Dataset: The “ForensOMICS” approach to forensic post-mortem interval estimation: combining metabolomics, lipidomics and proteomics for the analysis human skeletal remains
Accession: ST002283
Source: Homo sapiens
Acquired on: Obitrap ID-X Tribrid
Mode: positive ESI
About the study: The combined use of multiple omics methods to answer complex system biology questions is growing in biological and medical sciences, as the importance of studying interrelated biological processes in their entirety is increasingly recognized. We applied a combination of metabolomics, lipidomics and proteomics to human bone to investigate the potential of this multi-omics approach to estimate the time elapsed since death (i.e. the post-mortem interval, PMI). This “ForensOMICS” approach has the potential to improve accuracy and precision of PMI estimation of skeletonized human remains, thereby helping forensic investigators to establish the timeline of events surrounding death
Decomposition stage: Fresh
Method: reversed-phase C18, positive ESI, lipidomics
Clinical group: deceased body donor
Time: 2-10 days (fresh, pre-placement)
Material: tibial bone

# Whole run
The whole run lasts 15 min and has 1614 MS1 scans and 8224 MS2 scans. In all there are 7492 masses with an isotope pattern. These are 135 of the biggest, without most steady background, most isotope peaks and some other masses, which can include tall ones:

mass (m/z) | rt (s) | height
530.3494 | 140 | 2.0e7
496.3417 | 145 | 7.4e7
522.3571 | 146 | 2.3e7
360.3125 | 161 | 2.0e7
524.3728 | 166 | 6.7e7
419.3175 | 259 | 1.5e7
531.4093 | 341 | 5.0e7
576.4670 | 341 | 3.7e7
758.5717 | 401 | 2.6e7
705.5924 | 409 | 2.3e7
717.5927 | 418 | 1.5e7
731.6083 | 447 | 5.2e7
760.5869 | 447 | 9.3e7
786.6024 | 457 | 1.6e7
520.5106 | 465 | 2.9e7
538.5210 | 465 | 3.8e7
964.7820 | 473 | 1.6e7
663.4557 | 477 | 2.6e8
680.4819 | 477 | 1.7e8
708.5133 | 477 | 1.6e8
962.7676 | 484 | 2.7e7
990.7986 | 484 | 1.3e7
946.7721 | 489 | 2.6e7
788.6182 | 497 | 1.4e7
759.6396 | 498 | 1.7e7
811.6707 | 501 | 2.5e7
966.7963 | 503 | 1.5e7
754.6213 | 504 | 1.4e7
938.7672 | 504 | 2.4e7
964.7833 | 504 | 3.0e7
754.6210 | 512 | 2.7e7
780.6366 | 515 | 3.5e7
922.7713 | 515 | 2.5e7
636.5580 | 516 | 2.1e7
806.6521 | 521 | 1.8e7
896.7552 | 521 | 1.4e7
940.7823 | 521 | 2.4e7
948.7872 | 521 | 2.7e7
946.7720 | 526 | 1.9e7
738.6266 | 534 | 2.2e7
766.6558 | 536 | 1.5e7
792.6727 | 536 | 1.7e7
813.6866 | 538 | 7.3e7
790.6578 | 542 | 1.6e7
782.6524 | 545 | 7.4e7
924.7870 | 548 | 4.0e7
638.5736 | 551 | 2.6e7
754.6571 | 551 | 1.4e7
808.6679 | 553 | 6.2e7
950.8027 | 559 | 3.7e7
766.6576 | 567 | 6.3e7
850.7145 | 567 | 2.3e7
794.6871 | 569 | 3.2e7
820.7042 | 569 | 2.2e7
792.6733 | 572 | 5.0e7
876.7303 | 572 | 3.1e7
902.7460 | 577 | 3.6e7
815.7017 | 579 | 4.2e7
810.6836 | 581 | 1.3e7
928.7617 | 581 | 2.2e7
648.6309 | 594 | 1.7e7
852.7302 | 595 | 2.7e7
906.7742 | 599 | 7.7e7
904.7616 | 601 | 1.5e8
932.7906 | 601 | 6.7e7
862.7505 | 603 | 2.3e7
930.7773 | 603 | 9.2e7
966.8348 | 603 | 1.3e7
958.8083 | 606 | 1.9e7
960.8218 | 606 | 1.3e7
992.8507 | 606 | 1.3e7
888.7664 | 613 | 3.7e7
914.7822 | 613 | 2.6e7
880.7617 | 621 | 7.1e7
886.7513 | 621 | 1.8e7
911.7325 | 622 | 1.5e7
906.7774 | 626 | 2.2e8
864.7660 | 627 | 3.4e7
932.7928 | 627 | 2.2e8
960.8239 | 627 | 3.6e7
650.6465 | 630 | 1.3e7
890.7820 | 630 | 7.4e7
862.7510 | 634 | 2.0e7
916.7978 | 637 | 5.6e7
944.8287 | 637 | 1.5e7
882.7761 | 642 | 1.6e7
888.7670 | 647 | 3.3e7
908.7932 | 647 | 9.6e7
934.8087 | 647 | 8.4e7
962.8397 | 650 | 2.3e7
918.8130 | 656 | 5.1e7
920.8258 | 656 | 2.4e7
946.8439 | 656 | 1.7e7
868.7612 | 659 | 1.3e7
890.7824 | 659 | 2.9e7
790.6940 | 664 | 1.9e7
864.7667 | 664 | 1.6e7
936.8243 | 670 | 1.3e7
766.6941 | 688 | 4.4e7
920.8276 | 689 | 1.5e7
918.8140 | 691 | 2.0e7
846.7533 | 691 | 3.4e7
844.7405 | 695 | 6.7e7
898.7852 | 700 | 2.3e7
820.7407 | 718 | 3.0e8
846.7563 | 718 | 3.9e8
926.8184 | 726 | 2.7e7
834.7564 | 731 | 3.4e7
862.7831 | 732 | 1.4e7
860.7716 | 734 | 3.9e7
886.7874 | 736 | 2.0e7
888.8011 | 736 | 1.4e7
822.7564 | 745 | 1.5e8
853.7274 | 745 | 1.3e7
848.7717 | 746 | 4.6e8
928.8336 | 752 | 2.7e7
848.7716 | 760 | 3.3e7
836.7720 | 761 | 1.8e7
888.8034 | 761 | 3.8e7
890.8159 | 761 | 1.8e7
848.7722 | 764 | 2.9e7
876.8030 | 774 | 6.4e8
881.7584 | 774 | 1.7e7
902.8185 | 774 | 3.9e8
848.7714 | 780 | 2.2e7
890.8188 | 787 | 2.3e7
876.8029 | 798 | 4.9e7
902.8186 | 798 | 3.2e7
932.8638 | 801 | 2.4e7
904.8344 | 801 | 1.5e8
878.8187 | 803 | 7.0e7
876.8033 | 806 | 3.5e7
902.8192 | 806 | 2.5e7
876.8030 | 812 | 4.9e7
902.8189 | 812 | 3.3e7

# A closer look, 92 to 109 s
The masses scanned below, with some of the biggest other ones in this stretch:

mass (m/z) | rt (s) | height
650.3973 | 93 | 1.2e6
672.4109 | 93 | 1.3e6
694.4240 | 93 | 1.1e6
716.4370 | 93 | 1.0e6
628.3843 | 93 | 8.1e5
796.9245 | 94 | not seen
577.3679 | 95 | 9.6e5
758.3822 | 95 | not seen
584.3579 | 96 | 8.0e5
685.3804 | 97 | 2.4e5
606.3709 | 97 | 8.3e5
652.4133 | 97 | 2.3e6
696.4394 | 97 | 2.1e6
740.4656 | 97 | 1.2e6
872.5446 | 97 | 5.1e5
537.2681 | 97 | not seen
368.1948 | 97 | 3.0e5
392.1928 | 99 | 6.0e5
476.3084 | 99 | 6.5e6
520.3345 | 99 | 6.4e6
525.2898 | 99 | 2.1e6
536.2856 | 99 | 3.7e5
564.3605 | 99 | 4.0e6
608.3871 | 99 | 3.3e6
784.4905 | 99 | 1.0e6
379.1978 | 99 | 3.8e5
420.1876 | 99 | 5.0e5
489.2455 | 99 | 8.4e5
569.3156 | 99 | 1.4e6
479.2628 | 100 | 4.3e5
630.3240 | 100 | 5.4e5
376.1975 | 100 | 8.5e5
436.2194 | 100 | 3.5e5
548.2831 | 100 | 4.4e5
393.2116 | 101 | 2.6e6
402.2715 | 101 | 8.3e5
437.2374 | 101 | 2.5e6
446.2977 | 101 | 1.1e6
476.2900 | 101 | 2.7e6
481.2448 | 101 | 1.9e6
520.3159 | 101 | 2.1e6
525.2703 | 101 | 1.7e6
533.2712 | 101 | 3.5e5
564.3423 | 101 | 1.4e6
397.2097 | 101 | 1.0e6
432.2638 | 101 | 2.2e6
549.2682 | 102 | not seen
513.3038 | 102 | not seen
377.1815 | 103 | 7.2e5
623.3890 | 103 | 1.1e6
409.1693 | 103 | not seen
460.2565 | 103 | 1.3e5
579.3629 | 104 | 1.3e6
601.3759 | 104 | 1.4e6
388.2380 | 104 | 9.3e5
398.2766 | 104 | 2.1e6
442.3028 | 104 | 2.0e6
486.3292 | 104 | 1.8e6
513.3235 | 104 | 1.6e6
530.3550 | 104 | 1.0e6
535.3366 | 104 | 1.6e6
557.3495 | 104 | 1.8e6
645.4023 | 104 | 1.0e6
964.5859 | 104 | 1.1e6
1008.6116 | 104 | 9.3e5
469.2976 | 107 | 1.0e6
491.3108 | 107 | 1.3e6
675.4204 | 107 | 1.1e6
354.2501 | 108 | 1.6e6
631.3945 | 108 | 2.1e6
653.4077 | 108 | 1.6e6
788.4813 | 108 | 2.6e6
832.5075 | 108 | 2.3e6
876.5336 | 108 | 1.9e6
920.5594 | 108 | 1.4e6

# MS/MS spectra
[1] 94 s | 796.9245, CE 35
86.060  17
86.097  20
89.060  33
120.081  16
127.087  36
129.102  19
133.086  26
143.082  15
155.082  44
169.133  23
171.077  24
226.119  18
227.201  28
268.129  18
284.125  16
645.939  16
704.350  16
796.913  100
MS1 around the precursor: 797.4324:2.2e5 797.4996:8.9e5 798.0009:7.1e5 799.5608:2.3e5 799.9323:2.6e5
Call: Fragments with one fitting formula: 171.077 C7H11N2O3+, 169.133 C9H17N2O+, 155.082 C7H11N2O2+, 129.102 C6H13N2O+, 127.087 C6H11N2O+, 120.081 C8H10N+, 89.060 C4H9O2+, 86.097 C5H12N+, 86.060 C4H8NO+. Often a marker: 120.081 (phenylalanine immonium), 89.060 (polyethylene glycol unit), 86.097 (leucine or isoleucine immonium); isomers are possible. No formula scored well. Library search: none.

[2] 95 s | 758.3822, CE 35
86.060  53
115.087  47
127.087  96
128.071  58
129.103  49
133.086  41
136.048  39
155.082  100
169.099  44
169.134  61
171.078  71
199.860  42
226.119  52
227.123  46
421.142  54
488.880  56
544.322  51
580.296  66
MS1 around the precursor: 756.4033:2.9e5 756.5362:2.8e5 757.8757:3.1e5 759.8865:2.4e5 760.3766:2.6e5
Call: Ion formula probably C38H56N5O9S+.
Annotated peaks: 421.142: C20H25N2O6S+; 227.123: C7H19N2O6+; 226.119: C10H16N3O3+; 169.134: C9H17N2O+; 155.082: C7H11N2O2+; 129.103: C6H13N2O+; 128.071: C6H10NO2+; 127.087: C6H11N2O+; 115.087: C5H11N2O+; 86.060: C4H8NO+
Chance of each structure for C38H55N5O9S [M+H]+: 32% Vaniprevir, CCC1CC1(NC(=O)C1CC2CN1C(=O)C(C(C)(C)C)N=C(O)OCC(C)(C)CCCCc1cccc3c1CN(C3)C(=O)O2)C(=O)NS(=O)(=O)C1CC1; 68% something else

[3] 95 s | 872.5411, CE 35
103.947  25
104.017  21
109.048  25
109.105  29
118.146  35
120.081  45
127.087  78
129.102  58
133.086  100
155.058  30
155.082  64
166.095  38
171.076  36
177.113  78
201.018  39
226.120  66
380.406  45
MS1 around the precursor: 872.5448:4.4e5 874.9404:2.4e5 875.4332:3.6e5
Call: Fragments with one fitting formula: 171.076 C7H11N2O3+, 155.082 C7H11N2O2+, 129.102 C6H13N2O+, 127.087 C6H11N2O+, 120.081 C8H10N+. Often a marker: 120.081 (phenylalanine immonium); isomers are possible. No formula scored well. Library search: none.

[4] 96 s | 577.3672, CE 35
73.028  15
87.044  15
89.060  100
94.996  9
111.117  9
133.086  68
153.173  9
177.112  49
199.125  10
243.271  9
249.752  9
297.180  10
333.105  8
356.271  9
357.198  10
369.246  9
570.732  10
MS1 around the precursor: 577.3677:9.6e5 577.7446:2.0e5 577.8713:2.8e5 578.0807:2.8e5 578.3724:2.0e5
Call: Fragments with one fitting formula: 111.117 C8H15+, 89.060 C4H9O2+, 87.044 C4H7O2+, 73.028 C3H5O2+. Often a marker: 89.060 (polyethylene glycol unit); isomers are possible. No formula scored well. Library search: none.

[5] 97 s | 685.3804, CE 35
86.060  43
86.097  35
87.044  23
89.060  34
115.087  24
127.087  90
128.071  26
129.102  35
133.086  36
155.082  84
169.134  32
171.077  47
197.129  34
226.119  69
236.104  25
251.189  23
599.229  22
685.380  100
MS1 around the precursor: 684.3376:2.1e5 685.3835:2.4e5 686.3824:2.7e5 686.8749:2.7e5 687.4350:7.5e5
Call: Fragments with one fitting formula: 171.077 C7H11N2O3+, 169.134 C9H17N2O+, 155.082 C7H11N2O2+, 129.102 C6H13N2O+, 128.071 C6H10NO2+, 127.087 C6H11N2O+, 115.087 C5H11N2O+, 89.060 C4H9O2+, 87.044 C4H7O2+, 86.097 C5H12N+, 86.060 C4H8NO+. Often a marker: 89.060 (polyethylene glycol unit), 86.097 (leucine or isoleucine immonium); isomers are possible. No formula scored well. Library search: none.

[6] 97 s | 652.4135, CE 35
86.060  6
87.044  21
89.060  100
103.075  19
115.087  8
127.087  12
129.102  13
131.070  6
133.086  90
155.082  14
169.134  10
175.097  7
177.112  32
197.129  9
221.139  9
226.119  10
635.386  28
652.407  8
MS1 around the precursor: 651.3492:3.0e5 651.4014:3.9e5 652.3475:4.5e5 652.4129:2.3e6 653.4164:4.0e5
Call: Tentatively HO-PEG14-OH, OCCOCCOCCOCCOCCOCCOCCOCCOCCOCCOCCOCCOCCOCCO (C28H58O15, [M+NH4]+). Likely class: Organooxygen compounds.
Annotated peaks: 652.407: C28H62NO15+ precursor; 635.386: C28H59O15+; 221.139: C10H21O5+; 177.112: C8H17O4+; 175.097: C8H15O4+; 131.070: C6H11O3+; 103.075: C5H11O2+; 89.060: C4H9O2+; 87.044: C4H7O2+
Chance of each structure for C28H58O15 [M+NH4]+: 58% HO-PEG14-OH, OCCOCCOCCOCCOCCOCCOCCOCCOCCOCCOCCOCCOCCOCCO; 42% something else

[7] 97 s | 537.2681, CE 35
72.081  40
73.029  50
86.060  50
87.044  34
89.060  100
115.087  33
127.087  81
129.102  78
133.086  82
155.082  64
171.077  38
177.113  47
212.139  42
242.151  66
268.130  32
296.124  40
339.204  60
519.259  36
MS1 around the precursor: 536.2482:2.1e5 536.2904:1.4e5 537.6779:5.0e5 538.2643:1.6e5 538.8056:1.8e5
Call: Fragments with one fitting formula: 171.077 C7H11N2O3+, 155.082 C7H11N2O2+, 129.102 C6H13N2O+, 127.087 C6H11N2O+, 115.087 C5H11N2O+, 89.060 C4H9O2+, 87.044 C4H7O2+, 86.060 C4H8NO+, 73.029 C3H5O2+, 72.081 C4H10N+. Often a marker: 89.060 (polyethylene glycol unit); isomers are possible. Formula candidates: C24H37N6O8+ 0.39. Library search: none.

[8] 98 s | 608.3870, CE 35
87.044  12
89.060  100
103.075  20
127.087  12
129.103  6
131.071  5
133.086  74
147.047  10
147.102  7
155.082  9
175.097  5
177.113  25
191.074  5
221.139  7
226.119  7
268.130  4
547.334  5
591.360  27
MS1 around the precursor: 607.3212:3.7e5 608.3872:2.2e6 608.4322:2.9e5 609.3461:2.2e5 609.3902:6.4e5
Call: C26H54O14, seen as [M+NH4]+; assigned to HO-PEG13-OH, OCCOCCOCCOCCOCCOCCOCCOCCOCCOCCOCCOCCOCCO. Likely class: Organooxygen compounds.
Annotated peaks: 591.360: C26H55O14+; 547.334: C24H51O13+ (*OCCOCCOCCOCCOCCOCCOCCOCCOCCOCCOCCOCCO); 221.139: C10H21O5+ (*CCOCCOCCOCCOCCO); 177.113: C8H17O4+ (*CCOCCOCCOCCO); 175.097: C8H15O4+; 147.102: C7H15O3+; 131.071: C6H11O3+; 103.075: C5H11O2+; 89.060: C4H9O2+ (*CCOCCO); 87.044: C4H7O2+
Chance of each structure for C26H54O14 [M+NH4]+: 90% HO-PEG13-OH, OCCOCCOCCOCCOCCOCCOCCOCCOCCOCCOCCOCCOCCO; 10% something else

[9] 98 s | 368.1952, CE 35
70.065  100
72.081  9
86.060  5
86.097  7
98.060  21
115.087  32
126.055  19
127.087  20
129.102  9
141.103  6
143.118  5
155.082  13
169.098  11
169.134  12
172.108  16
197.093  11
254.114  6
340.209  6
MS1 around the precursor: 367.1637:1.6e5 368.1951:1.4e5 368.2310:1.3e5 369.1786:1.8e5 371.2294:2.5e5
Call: Likely formula C16H25N5O5 ([M+H]+, ion C16H26N5O5+). Likely class: Polypeptides.
Annotated peaks: 254.114: C11H16N3O4+; 197.093: C9H13N2O3+; 172.108: C7H14N3O2+; 169.134: C9H17N2O+; 169.098: C8H13N2O2+; 155.082: C7H11N2O2+; 143.118: C7H15N2O+; 141.103: C7H13N2O+; 129.102: C6H13N2O+; 127.087: C6H11N2O+; 126.055: C6H8NO2+; 115.087: C5H11N2O+; 98.060: C5H8NO+; 86.097: C5H12N+; 86.060: C4H8NO+; 72.081: C4H10N+; 70.065: C4H8N+
Chance of each structure for C16H25N5O5 [M+H]+: 20% CC(NC(=O)C1CCCN1C=O)C(=O)NCC(=O)N1CCCC1C(N)=O (in silico); 80% something else

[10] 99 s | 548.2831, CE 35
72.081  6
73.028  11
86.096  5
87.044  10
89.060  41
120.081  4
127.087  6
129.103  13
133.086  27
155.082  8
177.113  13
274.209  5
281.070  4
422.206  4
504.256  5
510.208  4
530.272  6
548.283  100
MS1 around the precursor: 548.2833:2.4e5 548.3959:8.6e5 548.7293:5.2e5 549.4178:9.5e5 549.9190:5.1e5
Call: Formula candidates: C24H42N3O11+ 0.66. The first would be C24H41N3O11 as [M+H]+. Assuming C24H42N3O11+: fragments: 530.272 C24H40N3O10+, 504.256 C22H38N3O10+, 177.113 C8H17O4+, 155.082 C7H11N2O2+, 129.103 C6H13N2O+, 127.087 C6H11N2O+, 120.081 C8H10N+, 89.060 C4H9O2+, 87.044 C4H7O2+, 86.096 C5H12N+, 73.028 C3H5O2+, 72.081 C4H10N+. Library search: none. The spectrum may be mixed.

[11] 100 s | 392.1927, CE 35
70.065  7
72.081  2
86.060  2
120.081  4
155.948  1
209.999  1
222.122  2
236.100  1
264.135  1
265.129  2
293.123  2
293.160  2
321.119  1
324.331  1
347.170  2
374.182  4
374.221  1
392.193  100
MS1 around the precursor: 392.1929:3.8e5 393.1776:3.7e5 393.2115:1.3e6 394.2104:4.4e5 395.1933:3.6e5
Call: Mass differences fit H2O to 374.182, CH3NO to 347.170. Fragments with one fitting formula: 120.081 C8H10N+, 86.060 C4H8NO+, 72.081 C4H10N+, 70.065 C4H8N+. Often a marker: 120.081 (phenylalanine immonium), 70.065 (proline immonium); isomers are possible. No formula scored well. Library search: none.

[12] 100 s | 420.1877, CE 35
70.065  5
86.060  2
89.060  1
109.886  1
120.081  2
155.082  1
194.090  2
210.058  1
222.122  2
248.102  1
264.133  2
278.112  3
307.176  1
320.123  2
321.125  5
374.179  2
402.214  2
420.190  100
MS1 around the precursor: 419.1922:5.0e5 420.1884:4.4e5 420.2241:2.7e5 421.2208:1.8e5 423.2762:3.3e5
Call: Fragments with one fitting formula: 155.082 C7H11N2O2+, 120.081 C8H10N+, 89.060 C4H9O2+, 86.060 C4H8NO+, 70.065 C4H8N+. Often a marker: 120.081 (phenylalanine immonium), 89.060 (polyethylene glycol unit), 70.065 (proline immonium); isomers are possible. No formula scored well. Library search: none.

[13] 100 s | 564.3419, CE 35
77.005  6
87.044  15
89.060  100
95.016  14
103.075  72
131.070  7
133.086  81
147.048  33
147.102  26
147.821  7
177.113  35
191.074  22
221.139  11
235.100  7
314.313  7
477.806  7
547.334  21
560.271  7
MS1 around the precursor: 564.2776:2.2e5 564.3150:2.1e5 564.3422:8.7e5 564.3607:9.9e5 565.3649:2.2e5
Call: Ion formula probably C24H52NO13+. What was isolated is the M+2 isotope of that ion. The spectrum may be mixed.

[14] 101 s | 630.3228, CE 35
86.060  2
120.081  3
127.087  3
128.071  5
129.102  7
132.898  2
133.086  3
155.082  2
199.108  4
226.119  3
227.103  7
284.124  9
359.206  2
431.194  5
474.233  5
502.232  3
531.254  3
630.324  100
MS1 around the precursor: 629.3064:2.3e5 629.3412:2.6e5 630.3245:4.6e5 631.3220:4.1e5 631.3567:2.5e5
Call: Fragments with one fitting formula: 155.082 C7H11N2O2+, 129.102 C6H13N2O+, 128.071 C6H10NO2+, 127.087 C6H11N2O+, 120.081 C8H10N+, 86.060 C4H8NO+. Often a marker: 120.081 (phenylalanine immonium); isomers are possible. No formula scored well. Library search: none.

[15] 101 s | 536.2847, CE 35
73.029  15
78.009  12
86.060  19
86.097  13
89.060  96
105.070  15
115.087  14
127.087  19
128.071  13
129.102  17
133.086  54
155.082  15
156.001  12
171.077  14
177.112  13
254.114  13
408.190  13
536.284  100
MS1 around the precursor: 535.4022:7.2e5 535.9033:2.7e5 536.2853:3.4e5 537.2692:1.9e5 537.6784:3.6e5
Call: Fragments with one fitting formula: 171.077 C7H11N2O3+, 155.082 C7H11N2O2+, 129.102 C6H13N2O+, 128.071 C6H10NO2+, 127.087 C6H11N2O+, 115.087 C5H11N2O+, 105.070 C8H9+, 89.060 C4H9O2+, 86.097 C5H12N+, 86.060 C4H8NO+, 73.029 C3H5O2+. Often a marker: 89.060 (polyethylene glycol unit); isomers are possible. No formula scored well. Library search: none.

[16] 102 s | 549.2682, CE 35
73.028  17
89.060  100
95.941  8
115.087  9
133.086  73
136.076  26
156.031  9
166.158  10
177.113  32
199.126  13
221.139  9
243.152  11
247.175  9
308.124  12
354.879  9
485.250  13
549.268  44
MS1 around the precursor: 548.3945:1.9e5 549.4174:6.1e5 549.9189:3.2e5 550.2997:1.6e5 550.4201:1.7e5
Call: Ion formula probably C27H42NaO10+.
Annotated peaks: 549.268: C27H42NaO10+ precursor; 485.250: C26H38NaO7+; 308.124: C14H21NaO6+•; 221.139: C10H21O5+; 177.113: C8H17O4+; 89.060: C4H9O2+; 73.028: C3H5O2+

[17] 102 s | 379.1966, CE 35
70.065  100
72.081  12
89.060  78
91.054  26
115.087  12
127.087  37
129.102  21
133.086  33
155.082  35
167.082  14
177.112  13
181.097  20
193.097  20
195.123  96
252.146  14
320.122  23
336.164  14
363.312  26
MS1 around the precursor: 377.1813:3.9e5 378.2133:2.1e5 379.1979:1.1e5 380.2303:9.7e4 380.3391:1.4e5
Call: Mass differences fit C3H9N to 320.122. Fragments with one fitting formula: 167.082 C8H11N2O2+, 155.082 C7H11N2O2+, 129.102 C6H13N2O+, 127.087 C6H11N2O+, 115.087 C5H11N2O+, 91.054 C7H7+, 89.060 C4H9O2+, 72.081 C4H10N+, 70.065 C4H8N+. Often a marker: 91.054 (benzyl or tropylium), 89.060 (polyethylene glycol unit), 70.065 (proline immonium); isomers are possible. No formula scored well. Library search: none.

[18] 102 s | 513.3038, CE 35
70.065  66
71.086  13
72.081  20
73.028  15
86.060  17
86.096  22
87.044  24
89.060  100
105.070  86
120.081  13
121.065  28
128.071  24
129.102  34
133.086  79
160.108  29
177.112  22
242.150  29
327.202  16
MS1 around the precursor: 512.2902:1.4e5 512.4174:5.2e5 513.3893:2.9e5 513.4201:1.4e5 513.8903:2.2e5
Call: Fragments with one fitting formula: 160.108 C6H14N3O2+, 129.102 C6H13N2O+, 128.071 C6H10NO2+, 121.065 C8H9O+, 120.081 C8H10N+, 105.070 C8H9+, 89.060 C4H9O2+, 87.044 C4H7O2+, 86.096 C5H12N+, 86.060 C4H8NO+, 73.028 C3H5O2+, 72.081 C4H10N+, 71.086 C5H11+, 70.065 C4H8N+. Often a marker: 89.060 (polyethylene glycol unit), 86.096 (leucine or isoleucine immonium), 70.065 (proline immonium); isomers are possible. Formula candidates: C23H41N6O7+ 0.25. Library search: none.

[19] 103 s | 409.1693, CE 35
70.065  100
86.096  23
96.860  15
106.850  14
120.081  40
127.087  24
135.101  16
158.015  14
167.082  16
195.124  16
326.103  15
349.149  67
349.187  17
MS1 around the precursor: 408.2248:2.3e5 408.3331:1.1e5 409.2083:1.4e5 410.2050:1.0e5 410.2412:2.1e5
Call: Fragments with one fitting formula: 135.101 C6H15O3+, 127.087 C6H11N2O+, 120.081 C8H10N+, 86.096 C5H12N+, 70.065 C4H8N+. Often a marker: 120.081 (phenylalanine immonium), 86.096 (leucine or isoleucine immonium), 70.065 (proline immonium); isomers are possible. No formula scored well. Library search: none.

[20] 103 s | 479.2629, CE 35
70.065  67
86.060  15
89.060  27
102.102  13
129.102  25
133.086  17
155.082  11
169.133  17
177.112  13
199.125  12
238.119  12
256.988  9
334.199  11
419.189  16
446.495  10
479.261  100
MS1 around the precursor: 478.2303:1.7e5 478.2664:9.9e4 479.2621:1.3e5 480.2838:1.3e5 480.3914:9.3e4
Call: Fragments with one fitting formula: 155.082 C7H11N2O2+, 129.102 C6H13N2O+, 102.102 C4H12N3+, 89.060 C4H9O2+, 86.060 C4H8NO+, 70.065 C4H8N+. Often a marker: 89.060 (polyethylene glycol unit), 70.065 (proline immonium); isomers are possible. No formula scored well. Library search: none.

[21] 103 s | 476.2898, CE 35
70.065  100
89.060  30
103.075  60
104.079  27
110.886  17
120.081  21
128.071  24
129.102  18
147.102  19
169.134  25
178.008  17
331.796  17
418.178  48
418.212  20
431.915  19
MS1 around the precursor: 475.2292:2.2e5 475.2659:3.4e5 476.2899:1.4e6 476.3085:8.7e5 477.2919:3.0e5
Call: Fragments with one fitting formula: 169.134 C9H17N2O+, 147.102 C7H15O3+, 129.102 C6H13N2O+, 128.071 C6H10NO2+, 120.081 C8H10N+, 103.075 C5H11O2+, 89.060 C4H9O2+, 70.065 C4H8N+. Often a marker: 120.081 (phenylalanine immonium), 89.060 (polyethylene glycol unit), 70.065 (proline immonium); isomers are possible. No formula scored well. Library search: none.

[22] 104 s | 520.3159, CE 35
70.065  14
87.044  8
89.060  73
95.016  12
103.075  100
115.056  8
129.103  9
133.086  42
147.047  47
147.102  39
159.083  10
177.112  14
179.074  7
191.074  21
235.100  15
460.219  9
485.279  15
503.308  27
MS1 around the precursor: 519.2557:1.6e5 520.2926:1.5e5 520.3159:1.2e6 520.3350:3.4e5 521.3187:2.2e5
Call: Ion formula probably C22H48NO12+. What was isolated is the M+2 isotope of that ion.

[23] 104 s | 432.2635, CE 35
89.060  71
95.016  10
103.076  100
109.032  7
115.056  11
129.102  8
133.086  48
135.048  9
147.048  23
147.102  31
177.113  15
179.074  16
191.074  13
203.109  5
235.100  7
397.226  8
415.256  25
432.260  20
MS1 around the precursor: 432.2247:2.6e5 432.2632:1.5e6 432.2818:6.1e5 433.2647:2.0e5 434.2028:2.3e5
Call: Fragments with one fitting formula: 147.102 C7H15O3+, 129.102 C6H13N2O+, 103.076 C5H11O2+, 89.060 C4H9O2+. Often a marker: 89.060 (polyethylene glycol unit); isomers are possible. No formula scored well. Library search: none.

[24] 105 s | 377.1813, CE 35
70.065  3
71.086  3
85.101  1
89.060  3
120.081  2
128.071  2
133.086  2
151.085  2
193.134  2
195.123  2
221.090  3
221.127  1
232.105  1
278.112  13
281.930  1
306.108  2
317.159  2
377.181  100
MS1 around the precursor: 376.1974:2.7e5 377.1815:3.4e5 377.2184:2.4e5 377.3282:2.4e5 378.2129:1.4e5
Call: Ion formula probably C16H26N4NaO5+. The spectrum may be mixed.
Annotated peaks: 377.181: C16H26N4NaO5+ precursor; 317.159: C14H22N4NaO3+; 278.112: C11H17N3NaO4+; 232.105: C10H15N3NaO2+; 221.127: C10H18N2NaO2+; 221.090: C9H14N2NaO3+; 193.134: C11H17N2O+; 151.085: C6H12N2NaO+; 128.071: C6H10NO2+; 120.081: C8H10N+; 89.060: C4H9O2+; 85.101: C6H13+; 71.086: C5H11+; 70.065: C4H8N+

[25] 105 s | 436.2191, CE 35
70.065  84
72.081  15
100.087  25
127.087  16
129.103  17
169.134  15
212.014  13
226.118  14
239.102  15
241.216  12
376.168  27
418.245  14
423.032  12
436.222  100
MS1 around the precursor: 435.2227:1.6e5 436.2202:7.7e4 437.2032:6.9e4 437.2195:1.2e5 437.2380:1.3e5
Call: Fragments with one fitting formula: 169.134 C9H17N2O+, 129.103 C6H13N2O+, 127.087 C6H11N2O+, 100.087 C4H10N3+, 72.081 C4H10N+, 70.065 C4H8N+. Often a marker: 70.065 (proline immonium); isomers are possible. No formula scored well. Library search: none.

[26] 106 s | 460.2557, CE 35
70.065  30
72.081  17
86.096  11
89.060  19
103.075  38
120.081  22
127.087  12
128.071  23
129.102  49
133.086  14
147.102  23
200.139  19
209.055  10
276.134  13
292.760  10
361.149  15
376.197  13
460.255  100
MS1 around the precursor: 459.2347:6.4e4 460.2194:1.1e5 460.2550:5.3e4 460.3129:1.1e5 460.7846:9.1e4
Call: Fragments with one fitting formula: 147.102 C7H15O3+, 129.102 C6H13N2O+, 128.071 C6H10NO2+, 127.087 C6H11N2O+, 120.081 C8H10N+, 103.075 C5H11O2+, 89.060 C4H9O2+, 86.096 C5H12N+, 72.081 C4H10N+, 70.065 C4H8N+. Often a marker: 120.081 (phenylalanine immonium), 89.060 (polyethylene glycol unit), 86.096 (leucine or isoleucine immonium); isomers are possible. No formula scored well. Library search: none. The spectrum may be mixed.

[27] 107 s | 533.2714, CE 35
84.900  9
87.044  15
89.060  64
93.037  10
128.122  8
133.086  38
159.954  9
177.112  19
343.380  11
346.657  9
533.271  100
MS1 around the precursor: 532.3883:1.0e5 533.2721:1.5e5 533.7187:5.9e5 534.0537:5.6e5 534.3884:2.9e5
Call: Fragments with one fitting formula: 89.060 C4H9O2+, 87.044 C4H7O2+. Often a marker: 89.060 (polyethylene glycol unit); isomers are possible. No formula scored well. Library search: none. The spectrum may be mixed.

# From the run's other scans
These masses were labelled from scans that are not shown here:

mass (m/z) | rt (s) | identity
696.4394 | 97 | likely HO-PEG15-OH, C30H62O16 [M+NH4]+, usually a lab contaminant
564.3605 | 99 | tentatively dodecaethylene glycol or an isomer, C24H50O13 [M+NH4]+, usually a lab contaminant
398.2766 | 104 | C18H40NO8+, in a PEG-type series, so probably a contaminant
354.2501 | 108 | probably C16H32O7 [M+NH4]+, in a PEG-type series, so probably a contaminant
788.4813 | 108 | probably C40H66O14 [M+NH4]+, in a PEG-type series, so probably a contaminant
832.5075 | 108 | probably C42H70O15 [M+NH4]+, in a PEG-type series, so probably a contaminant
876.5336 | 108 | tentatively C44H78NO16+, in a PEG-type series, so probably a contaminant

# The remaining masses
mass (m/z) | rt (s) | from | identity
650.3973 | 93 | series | likely a PEG-type polymer or detergent, in a series 44.026 Da apart in neutral mass
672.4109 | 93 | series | likely a PEG-type polymer or detergent, in a series 44.026 Da apart in neutral mass
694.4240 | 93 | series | likely a PEG-type polymer or detergent, in a series 44.026 Da apart in neutral mass
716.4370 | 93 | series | likely a PEG-type polymer or detergent, in a series 44.026 Da apart in neutral mass
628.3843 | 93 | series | likely a PEG-type polymer or detergent, in a series 44.026 Da apart in neutral mass
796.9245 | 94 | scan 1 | no label
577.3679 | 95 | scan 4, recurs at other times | no label (perhaps background, or a peak's tail)
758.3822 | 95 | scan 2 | tentatively C38H56N5O9S+ (not in the survey scan, so doubtful)
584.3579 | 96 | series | likely a PEG-type polymer or detergent, in a series 44.026 Da apart in neutral mass
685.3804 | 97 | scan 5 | no label
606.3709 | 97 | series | likely a PEG-type polymer or detergent, in a series 44.026 Da apart in neutral mass
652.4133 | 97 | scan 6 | tentatively HO-PEG14-OH, C28H58O15 [M+NH4]+, usually a lab contaminant
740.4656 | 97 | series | likely a PEG-type polymer or detergent, in a series 44.026 Da apart in neutral mass
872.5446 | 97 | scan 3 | no label
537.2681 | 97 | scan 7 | no label
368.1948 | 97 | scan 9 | probably C16H25N5O5 [M+H]+
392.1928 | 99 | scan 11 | no label
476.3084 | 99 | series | likely a PEG-type polymer or detergent, in a series 44.026 Da apart in neutral mass
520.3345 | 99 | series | likely a PEG-type polymer or detergent, in a series 44.026 Da apart in neutral mass
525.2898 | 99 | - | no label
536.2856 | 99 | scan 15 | no label
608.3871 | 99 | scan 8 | HO-PEG13-OH, C26H54O14 [M+NH4]+, usually a lab contaminant
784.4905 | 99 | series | likely a PEG-type polymer or detergent, in a series 44.026 Da apart in neutral mass
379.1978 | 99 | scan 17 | no label
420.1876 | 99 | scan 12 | no label
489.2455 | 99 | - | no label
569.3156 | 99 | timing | probably [M+Na]+ of the molecule that gives 564.3605 (tentatively dodecaethylene glycol or an isomer), usually a lab contaminant
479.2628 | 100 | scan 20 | no label
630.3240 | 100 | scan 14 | no label
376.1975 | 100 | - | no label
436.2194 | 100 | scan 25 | no label
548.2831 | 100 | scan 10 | no label
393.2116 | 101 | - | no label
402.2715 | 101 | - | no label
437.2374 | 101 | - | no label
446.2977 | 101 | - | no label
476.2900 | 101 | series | likely a PEG-type polymer or detergent, in a series 44.026 Da apart in neutral mass
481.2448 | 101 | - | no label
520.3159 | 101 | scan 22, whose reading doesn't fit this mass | likely a PEG-type polymer or detergent, in a series 44.026 Da apart in neutral mass
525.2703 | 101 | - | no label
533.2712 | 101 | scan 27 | no label
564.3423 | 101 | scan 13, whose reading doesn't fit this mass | likely a PEG-type polymer or detergent, in a series 44.026 Da apart in neutral mass
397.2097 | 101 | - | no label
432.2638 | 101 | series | likely a PEG-type polymer or detergent, in a series 44.026 Da apart in neutral mass
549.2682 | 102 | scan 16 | tentatively C27H42NaO10+ (not in the survey scan, so doubtful)
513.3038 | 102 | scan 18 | no label
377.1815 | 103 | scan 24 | tentatively C16H26N4NaO5+ (the spectrum may be mixed)
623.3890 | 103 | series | likely a PEG-type polymer or detergent, in a series 44.026 Da apart in neutral mass
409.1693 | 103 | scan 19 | no label
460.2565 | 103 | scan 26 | no label
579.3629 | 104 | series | likely a PEG-type polymer or detergent, in a series 44.026 Da apart in neutral mass
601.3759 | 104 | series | likely a PEG-type polymer or detergent, in a series 44.026 Da apart in neutral mass
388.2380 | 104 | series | likely a PEG-type polymer or detergent, in a series 44.026 Da apart in neutral mass
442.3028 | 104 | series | likely a PEG-type polymer or detergent, in a series 44.026 Da apart in neutral mass
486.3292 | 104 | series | likely a PEG-type polymer or detergent, in a series 44.026 Da apart in neutral mass
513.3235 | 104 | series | likely a PEG-type polymer or detergent, in a series 44.026 Da apart in neutral mass
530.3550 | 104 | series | likely a PEG-type polymer or detergent, in a series 44.026 Da apart in neutral mass
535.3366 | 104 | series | likely a PEG-type polymer or detergent, in a series 44.026 Da apart in neutral mass
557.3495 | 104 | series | likely a PEG-type polymer or detergent, in a series 44.026 Da apart in neutral mass
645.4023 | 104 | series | likely a PEG-type polymer or detergent, in a series 44.026 Da apart in neutral mass
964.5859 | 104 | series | likely a PEG-type polymer or detergent, in a series 44.026 Da apart in neutral mass
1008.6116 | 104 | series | likely a PEG-type polymer or detergent, in a series 44.026 Da apart in neutral mass
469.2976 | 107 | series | likely a PEG-type polymer or detergent, in a series 44.026 Da apart in neutral mass
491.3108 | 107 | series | likely a PEG-type polymer or detergent, in a series 44.026 Da apart in neutral mass
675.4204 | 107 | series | likely a PEG-type polymer or detergent, in a series 44.026 Da apart in neutral mass
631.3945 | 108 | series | likely a PEG-type polymer or detergent, in a series 44.026 Da apart in neutral mass
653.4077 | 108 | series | likely a PEG-type polymer or detergent, in a series 44.026 Da apart in neutral mass
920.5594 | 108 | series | likely a PEG-type polymer or detergent, in a series 44.026 Da apart in neutral mass

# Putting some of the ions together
- At 99 s, 2 masses probably come from one molecule, tentatively dodecaethylene glycol or an isomer (C24H50O13), usually a lab contaminant: 564.3605 [M+NH4]+ and 569.3156 [M+Na]+.